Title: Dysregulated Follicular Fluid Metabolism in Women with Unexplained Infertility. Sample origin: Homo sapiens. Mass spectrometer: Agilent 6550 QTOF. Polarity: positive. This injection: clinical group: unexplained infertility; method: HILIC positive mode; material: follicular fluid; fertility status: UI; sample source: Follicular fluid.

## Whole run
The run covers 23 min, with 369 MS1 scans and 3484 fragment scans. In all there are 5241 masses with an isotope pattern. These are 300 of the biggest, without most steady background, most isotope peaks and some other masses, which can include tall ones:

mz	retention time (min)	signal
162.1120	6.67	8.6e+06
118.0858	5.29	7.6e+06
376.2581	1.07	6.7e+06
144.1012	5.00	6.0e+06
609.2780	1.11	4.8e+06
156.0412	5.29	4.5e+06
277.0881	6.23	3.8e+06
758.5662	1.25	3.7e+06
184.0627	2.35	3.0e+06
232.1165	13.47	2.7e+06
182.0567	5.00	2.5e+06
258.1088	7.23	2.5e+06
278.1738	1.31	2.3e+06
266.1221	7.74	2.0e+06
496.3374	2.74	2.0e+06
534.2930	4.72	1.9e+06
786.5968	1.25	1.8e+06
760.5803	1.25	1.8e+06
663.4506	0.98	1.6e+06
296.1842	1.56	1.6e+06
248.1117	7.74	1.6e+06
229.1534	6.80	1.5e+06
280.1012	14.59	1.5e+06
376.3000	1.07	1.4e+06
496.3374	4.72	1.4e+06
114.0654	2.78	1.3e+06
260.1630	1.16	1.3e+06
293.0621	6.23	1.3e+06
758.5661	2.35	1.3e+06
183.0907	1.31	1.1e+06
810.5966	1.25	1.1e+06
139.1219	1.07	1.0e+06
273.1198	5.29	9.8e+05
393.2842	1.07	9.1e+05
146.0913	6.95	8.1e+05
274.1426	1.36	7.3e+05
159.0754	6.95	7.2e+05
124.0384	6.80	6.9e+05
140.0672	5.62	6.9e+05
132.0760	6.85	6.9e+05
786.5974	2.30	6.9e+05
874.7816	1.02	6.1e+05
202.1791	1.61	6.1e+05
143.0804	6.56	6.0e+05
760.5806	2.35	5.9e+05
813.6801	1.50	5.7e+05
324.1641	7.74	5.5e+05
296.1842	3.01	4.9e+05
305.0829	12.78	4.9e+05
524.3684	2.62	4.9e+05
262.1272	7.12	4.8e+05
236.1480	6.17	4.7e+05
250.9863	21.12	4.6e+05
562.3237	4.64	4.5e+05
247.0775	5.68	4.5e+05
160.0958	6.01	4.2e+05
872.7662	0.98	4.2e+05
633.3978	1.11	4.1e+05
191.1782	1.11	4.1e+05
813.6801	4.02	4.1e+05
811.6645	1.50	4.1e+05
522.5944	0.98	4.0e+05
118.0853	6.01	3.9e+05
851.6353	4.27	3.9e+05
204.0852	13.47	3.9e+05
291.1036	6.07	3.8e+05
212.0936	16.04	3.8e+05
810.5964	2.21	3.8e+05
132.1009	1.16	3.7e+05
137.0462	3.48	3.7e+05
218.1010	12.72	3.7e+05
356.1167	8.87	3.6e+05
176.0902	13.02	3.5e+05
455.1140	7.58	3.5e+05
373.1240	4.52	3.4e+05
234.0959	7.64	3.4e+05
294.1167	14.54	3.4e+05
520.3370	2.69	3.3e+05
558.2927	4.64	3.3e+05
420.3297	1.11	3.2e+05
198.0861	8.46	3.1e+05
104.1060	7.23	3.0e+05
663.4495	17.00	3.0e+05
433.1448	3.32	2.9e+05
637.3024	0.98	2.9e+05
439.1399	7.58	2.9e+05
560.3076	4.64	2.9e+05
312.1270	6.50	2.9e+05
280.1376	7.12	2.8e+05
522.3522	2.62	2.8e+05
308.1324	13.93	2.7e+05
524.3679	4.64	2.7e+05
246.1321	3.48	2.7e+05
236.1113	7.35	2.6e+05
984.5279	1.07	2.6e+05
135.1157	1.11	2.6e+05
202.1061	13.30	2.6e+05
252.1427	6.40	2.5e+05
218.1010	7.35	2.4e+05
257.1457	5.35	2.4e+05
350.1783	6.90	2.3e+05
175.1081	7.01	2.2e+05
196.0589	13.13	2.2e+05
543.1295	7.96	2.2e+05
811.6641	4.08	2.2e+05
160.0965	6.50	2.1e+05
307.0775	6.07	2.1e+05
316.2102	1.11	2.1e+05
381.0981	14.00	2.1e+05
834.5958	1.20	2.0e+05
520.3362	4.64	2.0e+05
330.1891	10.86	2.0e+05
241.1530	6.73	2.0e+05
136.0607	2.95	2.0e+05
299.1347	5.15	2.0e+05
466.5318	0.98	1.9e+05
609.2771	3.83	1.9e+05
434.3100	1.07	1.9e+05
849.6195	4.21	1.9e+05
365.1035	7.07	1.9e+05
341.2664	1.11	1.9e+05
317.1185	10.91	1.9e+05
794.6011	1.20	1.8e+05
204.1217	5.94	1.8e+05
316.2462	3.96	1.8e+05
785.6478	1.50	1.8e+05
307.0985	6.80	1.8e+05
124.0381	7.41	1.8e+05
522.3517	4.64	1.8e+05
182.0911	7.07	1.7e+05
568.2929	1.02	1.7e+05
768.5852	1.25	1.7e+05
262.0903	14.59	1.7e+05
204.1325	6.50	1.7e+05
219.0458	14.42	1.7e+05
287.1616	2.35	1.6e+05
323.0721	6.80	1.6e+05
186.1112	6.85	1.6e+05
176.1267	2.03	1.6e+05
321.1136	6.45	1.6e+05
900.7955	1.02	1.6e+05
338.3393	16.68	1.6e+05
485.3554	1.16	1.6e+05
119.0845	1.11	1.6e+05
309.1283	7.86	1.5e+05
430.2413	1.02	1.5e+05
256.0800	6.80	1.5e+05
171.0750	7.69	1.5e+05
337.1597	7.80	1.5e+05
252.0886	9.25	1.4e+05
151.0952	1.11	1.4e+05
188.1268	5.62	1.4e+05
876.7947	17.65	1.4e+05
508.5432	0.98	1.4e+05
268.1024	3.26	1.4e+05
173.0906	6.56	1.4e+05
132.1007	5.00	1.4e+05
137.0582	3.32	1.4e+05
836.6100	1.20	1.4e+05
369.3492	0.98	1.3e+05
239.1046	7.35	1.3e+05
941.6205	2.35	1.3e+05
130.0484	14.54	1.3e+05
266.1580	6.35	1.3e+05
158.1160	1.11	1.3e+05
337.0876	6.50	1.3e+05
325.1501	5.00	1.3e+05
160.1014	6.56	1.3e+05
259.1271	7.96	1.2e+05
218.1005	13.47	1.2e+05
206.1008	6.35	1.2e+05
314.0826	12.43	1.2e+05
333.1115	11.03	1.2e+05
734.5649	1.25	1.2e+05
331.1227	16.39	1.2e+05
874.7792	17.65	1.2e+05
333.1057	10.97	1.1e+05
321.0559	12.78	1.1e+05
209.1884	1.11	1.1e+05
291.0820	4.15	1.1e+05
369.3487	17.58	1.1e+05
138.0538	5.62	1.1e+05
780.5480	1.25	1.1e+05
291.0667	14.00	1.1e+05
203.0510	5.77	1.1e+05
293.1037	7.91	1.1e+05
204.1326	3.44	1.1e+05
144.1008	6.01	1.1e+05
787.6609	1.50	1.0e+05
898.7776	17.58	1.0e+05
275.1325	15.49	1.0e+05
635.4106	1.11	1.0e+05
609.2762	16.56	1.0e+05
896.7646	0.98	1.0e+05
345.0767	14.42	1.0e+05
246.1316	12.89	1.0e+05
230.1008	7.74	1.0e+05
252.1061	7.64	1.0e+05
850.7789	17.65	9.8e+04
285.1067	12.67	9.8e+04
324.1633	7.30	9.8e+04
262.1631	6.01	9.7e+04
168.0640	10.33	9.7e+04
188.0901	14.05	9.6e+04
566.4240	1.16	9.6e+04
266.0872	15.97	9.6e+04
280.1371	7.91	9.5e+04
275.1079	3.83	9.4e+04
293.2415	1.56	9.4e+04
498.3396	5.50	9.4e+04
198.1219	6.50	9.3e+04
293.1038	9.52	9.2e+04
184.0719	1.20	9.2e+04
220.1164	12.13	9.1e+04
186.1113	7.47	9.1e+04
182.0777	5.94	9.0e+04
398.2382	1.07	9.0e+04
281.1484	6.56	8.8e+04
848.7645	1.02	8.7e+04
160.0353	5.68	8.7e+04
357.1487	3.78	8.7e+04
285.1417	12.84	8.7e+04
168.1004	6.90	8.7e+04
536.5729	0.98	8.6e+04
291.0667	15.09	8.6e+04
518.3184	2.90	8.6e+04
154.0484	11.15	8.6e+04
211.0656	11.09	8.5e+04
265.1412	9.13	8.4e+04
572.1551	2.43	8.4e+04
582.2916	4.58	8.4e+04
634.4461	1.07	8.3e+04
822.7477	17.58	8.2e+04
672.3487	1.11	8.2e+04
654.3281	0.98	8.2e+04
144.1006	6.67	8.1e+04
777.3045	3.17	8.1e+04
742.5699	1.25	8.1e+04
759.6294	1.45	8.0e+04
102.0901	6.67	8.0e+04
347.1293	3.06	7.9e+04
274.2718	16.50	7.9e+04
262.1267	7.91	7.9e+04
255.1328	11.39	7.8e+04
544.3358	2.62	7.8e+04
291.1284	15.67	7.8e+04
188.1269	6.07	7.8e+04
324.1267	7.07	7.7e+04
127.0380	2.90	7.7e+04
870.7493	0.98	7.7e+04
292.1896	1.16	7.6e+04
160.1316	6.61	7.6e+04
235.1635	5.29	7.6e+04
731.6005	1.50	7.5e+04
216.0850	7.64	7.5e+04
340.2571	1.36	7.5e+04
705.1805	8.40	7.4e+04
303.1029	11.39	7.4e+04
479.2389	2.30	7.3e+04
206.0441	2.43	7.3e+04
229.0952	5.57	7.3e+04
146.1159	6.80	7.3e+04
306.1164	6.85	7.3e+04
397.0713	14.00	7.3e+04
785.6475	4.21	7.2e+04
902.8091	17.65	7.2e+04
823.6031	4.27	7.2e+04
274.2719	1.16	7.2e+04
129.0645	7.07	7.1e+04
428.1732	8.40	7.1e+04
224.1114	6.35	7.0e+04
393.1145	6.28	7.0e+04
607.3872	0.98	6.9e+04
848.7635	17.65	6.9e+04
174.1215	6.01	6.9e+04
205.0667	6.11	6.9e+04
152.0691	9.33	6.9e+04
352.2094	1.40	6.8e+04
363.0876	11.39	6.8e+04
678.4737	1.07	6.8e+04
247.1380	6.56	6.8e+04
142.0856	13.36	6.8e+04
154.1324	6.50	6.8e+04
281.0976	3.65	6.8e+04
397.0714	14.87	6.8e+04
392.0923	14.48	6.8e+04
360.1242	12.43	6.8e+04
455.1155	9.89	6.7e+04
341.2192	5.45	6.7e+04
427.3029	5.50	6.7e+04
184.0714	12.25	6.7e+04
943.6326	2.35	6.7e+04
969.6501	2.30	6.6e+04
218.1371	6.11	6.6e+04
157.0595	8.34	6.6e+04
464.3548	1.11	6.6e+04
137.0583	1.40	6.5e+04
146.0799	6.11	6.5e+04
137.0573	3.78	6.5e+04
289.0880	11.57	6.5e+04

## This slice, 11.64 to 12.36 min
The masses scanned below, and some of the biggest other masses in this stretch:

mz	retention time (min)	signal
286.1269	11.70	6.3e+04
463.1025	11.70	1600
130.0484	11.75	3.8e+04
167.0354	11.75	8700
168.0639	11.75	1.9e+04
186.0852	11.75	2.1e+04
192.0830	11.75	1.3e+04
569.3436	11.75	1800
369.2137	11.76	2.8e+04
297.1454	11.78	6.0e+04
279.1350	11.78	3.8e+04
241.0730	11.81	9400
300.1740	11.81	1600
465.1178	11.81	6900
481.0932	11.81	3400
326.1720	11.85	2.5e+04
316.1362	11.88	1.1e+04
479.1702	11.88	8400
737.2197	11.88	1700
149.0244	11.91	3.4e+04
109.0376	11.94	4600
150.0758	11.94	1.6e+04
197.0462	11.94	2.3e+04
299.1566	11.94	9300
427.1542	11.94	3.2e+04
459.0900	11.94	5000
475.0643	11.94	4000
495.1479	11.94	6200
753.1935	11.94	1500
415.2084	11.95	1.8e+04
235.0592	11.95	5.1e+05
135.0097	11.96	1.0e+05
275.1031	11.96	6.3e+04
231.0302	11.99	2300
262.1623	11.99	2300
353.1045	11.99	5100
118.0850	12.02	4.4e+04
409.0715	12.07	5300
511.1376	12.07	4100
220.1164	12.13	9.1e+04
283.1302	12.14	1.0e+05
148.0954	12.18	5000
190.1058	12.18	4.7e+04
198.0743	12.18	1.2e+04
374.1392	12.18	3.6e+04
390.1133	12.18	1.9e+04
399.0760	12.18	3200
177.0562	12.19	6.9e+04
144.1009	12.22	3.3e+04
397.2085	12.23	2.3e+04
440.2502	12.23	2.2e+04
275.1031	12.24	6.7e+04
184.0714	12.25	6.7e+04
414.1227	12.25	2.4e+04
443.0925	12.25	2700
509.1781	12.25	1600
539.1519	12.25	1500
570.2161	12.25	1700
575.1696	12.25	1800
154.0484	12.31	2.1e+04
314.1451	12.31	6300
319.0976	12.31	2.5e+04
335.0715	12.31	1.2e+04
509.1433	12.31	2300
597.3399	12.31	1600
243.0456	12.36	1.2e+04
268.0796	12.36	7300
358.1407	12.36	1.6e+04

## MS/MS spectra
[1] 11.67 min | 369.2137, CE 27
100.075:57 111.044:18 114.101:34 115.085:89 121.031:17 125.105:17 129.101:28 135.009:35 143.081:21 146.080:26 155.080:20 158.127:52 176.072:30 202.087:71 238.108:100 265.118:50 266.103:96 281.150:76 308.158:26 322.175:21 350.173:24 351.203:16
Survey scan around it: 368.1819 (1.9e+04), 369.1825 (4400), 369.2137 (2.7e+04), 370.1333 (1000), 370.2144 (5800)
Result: Neutral losses: H2O to 351.203. Ranked ion formulas (unconfirmed): C22H29N2O3+ 0.52. The first would be C22H28N2O3 as [M+H]+. Under C22H29N2O3+: fragment formulas: 351.203 C22H27N2O2+, 281.150 C19H21O2+, 155.080 C7H11N2O2+, 146.080 C6H12NO3+, 143.081 C6H11N2O2+, 129.101 C6H13N2O+, 115.085 C5H11N2O+, 100.075 C5H10NO+. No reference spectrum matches.

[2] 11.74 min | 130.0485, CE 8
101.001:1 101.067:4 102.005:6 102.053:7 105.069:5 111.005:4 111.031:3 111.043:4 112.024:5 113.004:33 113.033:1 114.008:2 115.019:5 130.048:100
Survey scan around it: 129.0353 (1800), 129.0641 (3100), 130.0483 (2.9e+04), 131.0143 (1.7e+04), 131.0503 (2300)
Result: Composition C5H8NO3+; not identified further. This scan alone may not settle the call.

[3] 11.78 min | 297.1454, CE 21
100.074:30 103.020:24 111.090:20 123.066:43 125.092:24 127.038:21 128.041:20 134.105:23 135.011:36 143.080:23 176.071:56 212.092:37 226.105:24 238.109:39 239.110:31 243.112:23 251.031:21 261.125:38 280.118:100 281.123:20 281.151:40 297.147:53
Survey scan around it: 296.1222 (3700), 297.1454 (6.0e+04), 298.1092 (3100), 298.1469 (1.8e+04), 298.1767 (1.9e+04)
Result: Neutral losses: NH3 to 280.118. Fragments with one fitting formula: 127.038 C6H7O3+, 123.066 C5H7N4+, 100.074 C5H10NO+. Formula: undetermined. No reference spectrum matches.

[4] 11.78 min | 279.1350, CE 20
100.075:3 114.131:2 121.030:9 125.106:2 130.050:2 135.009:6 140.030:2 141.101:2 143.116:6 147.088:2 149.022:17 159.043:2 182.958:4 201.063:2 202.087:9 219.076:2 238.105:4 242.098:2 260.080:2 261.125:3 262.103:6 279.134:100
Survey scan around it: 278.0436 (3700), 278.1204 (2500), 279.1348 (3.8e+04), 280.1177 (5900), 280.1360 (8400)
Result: Neutral losses: H2O to 261.125. Fragments with one fitting formula: 143.116 C7H15N2O+, 125.106 C7H13N2+, 100.075 C5H10NO+. Formula: undetermined. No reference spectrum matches.

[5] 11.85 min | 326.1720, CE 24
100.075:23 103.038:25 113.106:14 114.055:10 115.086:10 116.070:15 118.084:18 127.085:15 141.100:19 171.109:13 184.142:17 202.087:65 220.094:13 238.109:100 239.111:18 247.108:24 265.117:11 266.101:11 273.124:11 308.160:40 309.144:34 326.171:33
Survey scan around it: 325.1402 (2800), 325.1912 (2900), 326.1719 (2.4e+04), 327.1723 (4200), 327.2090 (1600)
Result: Neutral losses: NH3 to 309.144, H2O to 308.160. Ranked ion formulas (unconfirmed): C12H28N3O5S+ 0.81. The first would be C12H27N3O5S as [M+H]+. Under C12H28N3O5S+: assigned product ions: 309.144 C12H25N2O5S+, 308.160 C12H26N3O4S+, 273.124 C12H21N2O3S+, 247.108 C10H19N2O3S+, 238.109 C9H20NO4S+, 202.087 C9H16NO2S+, 184.142 C9H18N3O+, 141.100 C7H13N2O+, 127.085 C6H11N2O+, 116.070 C5H10NO2+, 115.086 C5H11N2O+, 114.055 C5H8NO2+, 113.106 C6H13N2+, 103.038 C4H7O3+, 100.075 C5H10NO+. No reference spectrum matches.

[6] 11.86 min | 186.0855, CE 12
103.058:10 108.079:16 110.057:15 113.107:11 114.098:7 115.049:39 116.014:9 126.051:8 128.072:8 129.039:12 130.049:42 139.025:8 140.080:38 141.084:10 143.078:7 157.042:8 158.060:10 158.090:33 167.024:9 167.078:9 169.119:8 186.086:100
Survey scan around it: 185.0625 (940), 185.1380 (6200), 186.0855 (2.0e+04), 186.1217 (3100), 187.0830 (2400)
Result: Neutral losses: CO to 158.090, CH2O2 to 140.080. Fragments with one fitting formula: 140.080 C6H10N3O+, 115.049 C4H7N2O2+, 108.079 C7H10N+. Formula: undetermined. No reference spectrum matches.

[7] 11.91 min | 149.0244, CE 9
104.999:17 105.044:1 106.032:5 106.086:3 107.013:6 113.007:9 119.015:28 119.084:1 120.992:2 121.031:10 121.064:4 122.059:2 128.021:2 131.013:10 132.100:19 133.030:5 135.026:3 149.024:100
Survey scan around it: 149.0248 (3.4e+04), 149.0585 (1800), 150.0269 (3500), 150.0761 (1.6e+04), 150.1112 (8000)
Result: Neutral losses: H2O to 131.013, CH2O to 119.015, C2H2O to 107.013. Formula: undetermined. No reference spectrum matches.

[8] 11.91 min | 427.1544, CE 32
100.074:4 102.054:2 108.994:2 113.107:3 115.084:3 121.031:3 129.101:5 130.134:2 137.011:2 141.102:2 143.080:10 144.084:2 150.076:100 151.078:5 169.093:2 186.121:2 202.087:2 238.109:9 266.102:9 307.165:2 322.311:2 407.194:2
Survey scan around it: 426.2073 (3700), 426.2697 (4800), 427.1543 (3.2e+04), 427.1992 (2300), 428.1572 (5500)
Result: Tentative composition C16H23N6O8+. Estimated probability 0.58.
Structure candidates for C16H22N6O8 [M+H]+, most likely first:
- 0.38 CC(O)C(NC(=O)N(C)c1ncnc2c1ncn2C1OC(CO)C(O)C1O)C(=O)O
- 0.62 not listed
Peak formulas, by exact mass:
- m/z 150.076 C6H8N5+
- m/z 143.080 C6H11N2O2+
- m/z 129.101 C6H13N2O+
- m/z 100.074 C5H10NO+

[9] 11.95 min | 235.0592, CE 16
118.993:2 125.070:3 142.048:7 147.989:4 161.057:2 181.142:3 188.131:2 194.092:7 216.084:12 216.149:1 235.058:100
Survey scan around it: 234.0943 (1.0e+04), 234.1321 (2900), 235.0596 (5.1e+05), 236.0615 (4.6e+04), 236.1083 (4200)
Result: Fragments with one fitting formula: 142.048 C6H8NO3+, 125.070 C6H9N2O+. Formula: undetermined. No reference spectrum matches.

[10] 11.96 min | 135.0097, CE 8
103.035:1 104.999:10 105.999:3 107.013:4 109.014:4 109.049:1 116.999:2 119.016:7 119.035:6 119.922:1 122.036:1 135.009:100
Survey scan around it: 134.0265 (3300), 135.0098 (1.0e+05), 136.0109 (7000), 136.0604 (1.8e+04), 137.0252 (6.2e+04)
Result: Neutral losses: H2O to 116.999, CH2O to 104.999. Formula: undetermined. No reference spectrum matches.

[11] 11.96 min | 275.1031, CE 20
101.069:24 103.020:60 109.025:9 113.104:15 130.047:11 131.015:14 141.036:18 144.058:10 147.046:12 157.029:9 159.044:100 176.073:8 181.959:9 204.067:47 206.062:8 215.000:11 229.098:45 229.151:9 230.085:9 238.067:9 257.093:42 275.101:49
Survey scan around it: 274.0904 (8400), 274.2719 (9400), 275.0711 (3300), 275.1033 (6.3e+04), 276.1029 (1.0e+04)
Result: Neutral losses: CH2O2 to 229.098. Formula: undetermined. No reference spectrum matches.

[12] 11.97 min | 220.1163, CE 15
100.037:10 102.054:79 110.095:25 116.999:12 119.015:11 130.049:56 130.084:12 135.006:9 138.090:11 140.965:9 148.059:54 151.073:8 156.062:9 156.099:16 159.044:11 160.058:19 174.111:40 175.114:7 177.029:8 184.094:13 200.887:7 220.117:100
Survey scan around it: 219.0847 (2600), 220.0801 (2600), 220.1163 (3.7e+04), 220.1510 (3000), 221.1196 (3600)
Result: C9H18NO5+; most likely C9H17NO5 as [M+H]+. No structure assigned. Estimated probability 1.00. Likely class: Carboxylic acids and derivatives.
Structure candidates for C9H17NO5 [M+H]+, most likely first:
- 0.07 CCC(CO)NC(CCC(=O)O)C(=O)O (in silico)
- 0.04 CC(O)C(C)NC(CCC(=O)O)C(=O)O (in silico)
- 0.89 not listed
Peak formulas, by exact mass:
- m/z 220.117 precursor
- m/z 184.094 C9H14NO3+ (loss of 2 H2O)
- m/z 174.111 C8H16NO3+ (loss of CH2O2)
- m/z 148.059 C5H10NO4+ (loss of C4H8O)
- m/z 138.090 C8H12NO+
- m/z 130.084 C6H12NO2+ (loss of C3H6O3)
- m/z 130.049 C5H8NO3+ (loss of C4H10O2)
- m/z 110.095 C7H12N+
- m/z 102.054 C4H8NO2+

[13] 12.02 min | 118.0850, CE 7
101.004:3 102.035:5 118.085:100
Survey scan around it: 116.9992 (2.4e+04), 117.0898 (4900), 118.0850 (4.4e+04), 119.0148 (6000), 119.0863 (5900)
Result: Tentative composition C5H12NO2+. This scan alone may not settle the call.

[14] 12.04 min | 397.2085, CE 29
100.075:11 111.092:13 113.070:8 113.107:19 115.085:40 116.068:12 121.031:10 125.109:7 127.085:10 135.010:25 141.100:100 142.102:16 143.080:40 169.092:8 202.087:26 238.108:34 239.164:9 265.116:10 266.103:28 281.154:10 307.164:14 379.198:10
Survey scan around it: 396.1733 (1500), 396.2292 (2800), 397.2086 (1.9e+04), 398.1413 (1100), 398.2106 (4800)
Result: Neutral losses: H2O to 379.198. Fragments with one fitting formula: 143.080 C6H11N2O2+, 141.100 C7H13N2O+, 127.085 C6H11N2O+, 115.085 C5H11N2O+, 113.107 C6H13N2+, 113.070 C5H9N2O+, 100.075 C5H10NO+. Ranked ion formulas (unconfirmed): C23H29N2O4+ 0.24. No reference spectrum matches.

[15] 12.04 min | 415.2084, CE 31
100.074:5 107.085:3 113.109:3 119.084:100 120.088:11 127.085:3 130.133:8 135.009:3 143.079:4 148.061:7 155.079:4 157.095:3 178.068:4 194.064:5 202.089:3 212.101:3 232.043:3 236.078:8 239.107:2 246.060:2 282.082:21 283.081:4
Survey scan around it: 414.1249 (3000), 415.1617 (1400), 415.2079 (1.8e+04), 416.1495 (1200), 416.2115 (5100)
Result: Tentative composition C24H31O6+. Estimated probability 0.88.
Peak formulas, by exact mass:
- m/z 119.084 C9H11+

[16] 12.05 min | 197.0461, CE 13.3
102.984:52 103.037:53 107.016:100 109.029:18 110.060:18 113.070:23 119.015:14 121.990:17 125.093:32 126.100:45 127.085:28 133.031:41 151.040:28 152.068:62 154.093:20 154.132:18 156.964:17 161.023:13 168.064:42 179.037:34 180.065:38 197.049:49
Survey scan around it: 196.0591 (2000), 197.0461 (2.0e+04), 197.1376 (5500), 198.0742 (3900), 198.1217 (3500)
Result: Neutral losses: CH2O2 to 151.040, CH2O2 + H2O to 133.031. Formula: undetermined. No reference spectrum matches.

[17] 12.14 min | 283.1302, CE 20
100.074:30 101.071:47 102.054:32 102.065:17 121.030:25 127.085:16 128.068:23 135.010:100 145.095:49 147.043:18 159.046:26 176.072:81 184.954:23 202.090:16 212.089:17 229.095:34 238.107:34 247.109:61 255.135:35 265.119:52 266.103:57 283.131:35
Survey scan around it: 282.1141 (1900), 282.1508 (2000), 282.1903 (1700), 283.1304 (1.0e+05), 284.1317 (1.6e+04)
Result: C10H23N2O5S+; most likely C10H22N2O5S as [M+H]+. No structure assigned. Estimated probability 0.74.
Peak formulas, by exact mass:
- m/z 283.131 precursor
- m/z 266.103 C10H20NO5S+ (loss of NH3)
- m/z 265.119 C10H21N2O4S+ (loss of H2O)
- m/z 255.135 C9H23N2O4S+ (loss of CO)
- m/z 247.109 C10H19N2O3S+ (loss of 2 H2O)
- m/z 176.072 C7H14NO2S+
- m/z 159.046 C7H11O2S+
- m/z 147.043 C9H7O2+
- m/z 145.095 C6H13N2O2+
- m/z 135.010 C4H7O3S+
- m/z 127.085 C6H11N2O+
- m/z 121.030 C4H9O2S+
- m/z 102.054 C4H8NO2+
- m/z 101.071 C4H9N2O+
- m/z 100.074 C5H10NO+

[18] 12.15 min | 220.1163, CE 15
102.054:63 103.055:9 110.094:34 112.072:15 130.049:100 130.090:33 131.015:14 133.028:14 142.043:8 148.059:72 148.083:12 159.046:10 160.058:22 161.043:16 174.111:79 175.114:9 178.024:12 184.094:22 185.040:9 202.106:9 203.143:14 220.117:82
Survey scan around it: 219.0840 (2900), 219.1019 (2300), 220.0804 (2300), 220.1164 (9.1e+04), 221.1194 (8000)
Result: Neutral losses: 2 H2O to 184.094, CH2O2 to 174.111, C3H9N to 161.043. Fragments with one fitting formula: 174.111 C8H16NO3+, 148.059 C5H10NO4+, 130.049 C5H8NO3+, 102.054 C4H8NO2+. Formula: undetermined. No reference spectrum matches.

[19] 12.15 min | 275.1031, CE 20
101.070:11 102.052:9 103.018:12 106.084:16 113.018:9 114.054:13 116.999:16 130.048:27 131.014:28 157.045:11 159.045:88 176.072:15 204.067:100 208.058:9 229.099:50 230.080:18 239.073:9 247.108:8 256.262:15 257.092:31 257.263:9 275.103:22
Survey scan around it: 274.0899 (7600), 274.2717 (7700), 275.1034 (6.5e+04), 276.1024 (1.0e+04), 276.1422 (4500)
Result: Neutral losses: H2O to 257.092, CH3NO to 230.080. Fragments with one fitting formula: 130.048 C5H8NO3+, 114.054 C5H8NO2+, 101.070 C4H9N2O+. Formula: undetermined. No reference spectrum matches.

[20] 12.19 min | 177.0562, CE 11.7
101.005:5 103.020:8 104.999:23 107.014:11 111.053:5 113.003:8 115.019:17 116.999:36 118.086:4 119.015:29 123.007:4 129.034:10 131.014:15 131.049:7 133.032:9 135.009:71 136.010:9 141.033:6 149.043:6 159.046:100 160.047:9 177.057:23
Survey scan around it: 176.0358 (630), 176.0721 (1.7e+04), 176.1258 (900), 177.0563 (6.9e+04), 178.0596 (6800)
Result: Reads as aluminium adduct ion (AlC5H12NO4+). Estimated probability 0.73.

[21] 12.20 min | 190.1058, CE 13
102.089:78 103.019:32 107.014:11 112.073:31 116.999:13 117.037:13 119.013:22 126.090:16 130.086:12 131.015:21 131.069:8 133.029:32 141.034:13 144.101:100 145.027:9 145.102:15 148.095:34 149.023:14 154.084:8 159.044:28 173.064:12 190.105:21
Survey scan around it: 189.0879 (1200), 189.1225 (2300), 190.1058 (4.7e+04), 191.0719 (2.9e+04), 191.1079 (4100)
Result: Composition C8H16NO4+; not identified further.

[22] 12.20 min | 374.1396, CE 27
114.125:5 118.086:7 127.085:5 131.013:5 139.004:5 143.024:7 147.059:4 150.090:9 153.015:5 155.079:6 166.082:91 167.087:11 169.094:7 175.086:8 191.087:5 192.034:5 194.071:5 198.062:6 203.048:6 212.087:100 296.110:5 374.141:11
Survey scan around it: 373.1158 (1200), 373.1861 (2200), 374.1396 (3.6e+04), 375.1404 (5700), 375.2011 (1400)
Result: Neutral losses: C6H10O5 to 212.087. Fragments with one fitting formula: 150.090 C9H12NO+, 127.085 C6H11N2O+. Ranked ion formulas (unconfirmed): C14H25NNaO9+ 0.10. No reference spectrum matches.

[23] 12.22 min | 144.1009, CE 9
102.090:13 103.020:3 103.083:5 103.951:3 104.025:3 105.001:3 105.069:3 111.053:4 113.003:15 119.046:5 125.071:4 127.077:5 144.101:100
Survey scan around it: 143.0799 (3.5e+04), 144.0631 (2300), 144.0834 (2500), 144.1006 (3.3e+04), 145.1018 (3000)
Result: Tentative composition C7H14NO2+.

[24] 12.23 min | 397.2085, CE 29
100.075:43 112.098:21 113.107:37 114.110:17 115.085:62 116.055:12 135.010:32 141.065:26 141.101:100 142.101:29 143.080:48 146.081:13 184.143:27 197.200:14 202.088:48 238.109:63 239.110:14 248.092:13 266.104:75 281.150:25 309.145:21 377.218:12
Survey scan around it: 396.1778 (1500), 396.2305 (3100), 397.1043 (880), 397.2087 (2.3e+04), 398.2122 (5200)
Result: Fragments with one fitting formula: 143.080 C6H11N2O2+, 115.085 C5H11N2O+, 113.107 C6H13N2+, 100.075 C5H10NO+. Formula: undetermined. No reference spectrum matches.

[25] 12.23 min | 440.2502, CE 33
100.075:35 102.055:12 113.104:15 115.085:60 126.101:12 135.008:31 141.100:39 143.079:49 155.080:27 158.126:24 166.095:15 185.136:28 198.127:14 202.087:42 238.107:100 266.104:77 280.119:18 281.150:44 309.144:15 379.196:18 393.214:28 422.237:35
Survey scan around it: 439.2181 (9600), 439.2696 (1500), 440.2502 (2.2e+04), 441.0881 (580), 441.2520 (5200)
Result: Fragments with one fitting formula: 126.101 C6H12N3+, 115.085 C5H11N2O+, 100.075 C5H10NO+. Formula: undetermined. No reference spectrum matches.

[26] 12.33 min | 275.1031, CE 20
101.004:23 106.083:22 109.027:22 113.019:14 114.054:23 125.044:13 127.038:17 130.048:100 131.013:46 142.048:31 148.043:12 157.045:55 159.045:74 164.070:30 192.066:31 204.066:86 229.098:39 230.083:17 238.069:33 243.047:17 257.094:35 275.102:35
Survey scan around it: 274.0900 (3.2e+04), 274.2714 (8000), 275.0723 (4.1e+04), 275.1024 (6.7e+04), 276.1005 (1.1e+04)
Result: Neutral losses: CH2O2 to 229.098. Fragments with one fitting formula: 130.048 C5H8NO3+, 127.038 C6H7O3+, 114.054 C5H8NO2+. Formula: undetermined. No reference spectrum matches.

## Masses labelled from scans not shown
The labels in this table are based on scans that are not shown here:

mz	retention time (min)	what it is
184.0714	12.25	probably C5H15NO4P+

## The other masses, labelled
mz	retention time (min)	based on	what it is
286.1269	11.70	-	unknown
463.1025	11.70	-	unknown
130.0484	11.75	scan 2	probably C5H8NO3+
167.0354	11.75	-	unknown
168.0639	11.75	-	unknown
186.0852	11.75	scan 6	unknown
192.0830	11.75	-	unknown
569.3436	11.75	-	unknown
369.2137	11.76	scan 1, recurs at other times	unknown (perhaps background, or a peak's tail)
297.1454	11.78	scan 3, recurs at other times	unknown (perhaps background, or a peak's tail)
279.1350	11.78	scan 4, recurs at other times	unknown (perhaps background, or a peak's tail)
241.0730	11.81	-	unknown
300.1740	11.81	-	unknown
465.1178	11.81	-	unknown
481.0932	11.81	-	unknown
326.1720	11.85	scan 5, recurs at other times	unknown (perhaps background, or a peak's tail)
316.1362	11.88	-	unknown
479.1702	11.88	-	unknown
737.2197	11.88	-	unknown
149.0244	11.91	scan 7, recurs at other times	unknown (perhaps background, or a peak's tail)
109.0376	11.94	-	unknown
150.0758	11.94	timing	probably an in-source fragment of the molecule that gives 427.1542 (tentatively C16H23N6O8+)
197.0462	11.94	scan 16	unknown
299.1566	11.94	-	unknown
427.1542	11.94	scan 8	tentatively C16H23N6O8+
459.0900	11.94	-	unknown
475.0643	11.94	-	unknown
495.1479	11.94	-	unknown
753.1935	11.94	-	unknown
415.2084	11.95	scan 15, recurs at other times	tentatively C24H31O6+ (perhaps background, or a peak's tail)
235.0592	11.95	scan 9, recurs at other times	unknown (perhaps background, or a peak's tail)
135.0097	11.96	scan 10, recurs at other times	unknown (perhaps background, or a peak's tail)
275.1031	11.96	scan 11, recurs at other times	unknown (perhaps background, or a peak's tail)
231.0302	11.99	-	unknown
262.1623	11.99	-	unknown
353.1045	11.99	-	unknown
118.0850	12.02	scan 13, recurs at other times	tentatively C5H12NO2+ (perhaps background, or a peak's tail)
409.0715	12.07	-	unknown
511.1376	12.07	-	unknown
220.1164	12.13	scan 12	probably C9H17NO5 [M+H]+
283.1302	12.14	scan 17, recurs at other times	probably C10H22N2O5S [M+H]+ (perhaps background, or a peak's tail)
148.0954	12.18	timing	probably an in-source fragment of the molecule that gives 190.1058 (C8H16NO4+)
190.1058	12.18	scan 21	probably C8H16NO4+
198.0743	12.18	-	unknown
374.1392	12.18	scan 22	unknown
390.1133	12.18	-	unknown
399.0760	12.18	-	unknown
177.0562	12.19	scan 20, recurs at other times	probably an aluminium adduct ion (perhaps background, or a peak's tail)
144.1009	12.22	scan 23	tentatively C7H14NO2+
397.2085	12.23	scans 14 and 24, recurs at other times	unknown (perhaps background, or a peak's tail)
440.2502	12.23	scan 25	unknown
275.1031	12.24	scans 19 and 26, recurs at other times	unknown (perhaps background, or a peak's tail)
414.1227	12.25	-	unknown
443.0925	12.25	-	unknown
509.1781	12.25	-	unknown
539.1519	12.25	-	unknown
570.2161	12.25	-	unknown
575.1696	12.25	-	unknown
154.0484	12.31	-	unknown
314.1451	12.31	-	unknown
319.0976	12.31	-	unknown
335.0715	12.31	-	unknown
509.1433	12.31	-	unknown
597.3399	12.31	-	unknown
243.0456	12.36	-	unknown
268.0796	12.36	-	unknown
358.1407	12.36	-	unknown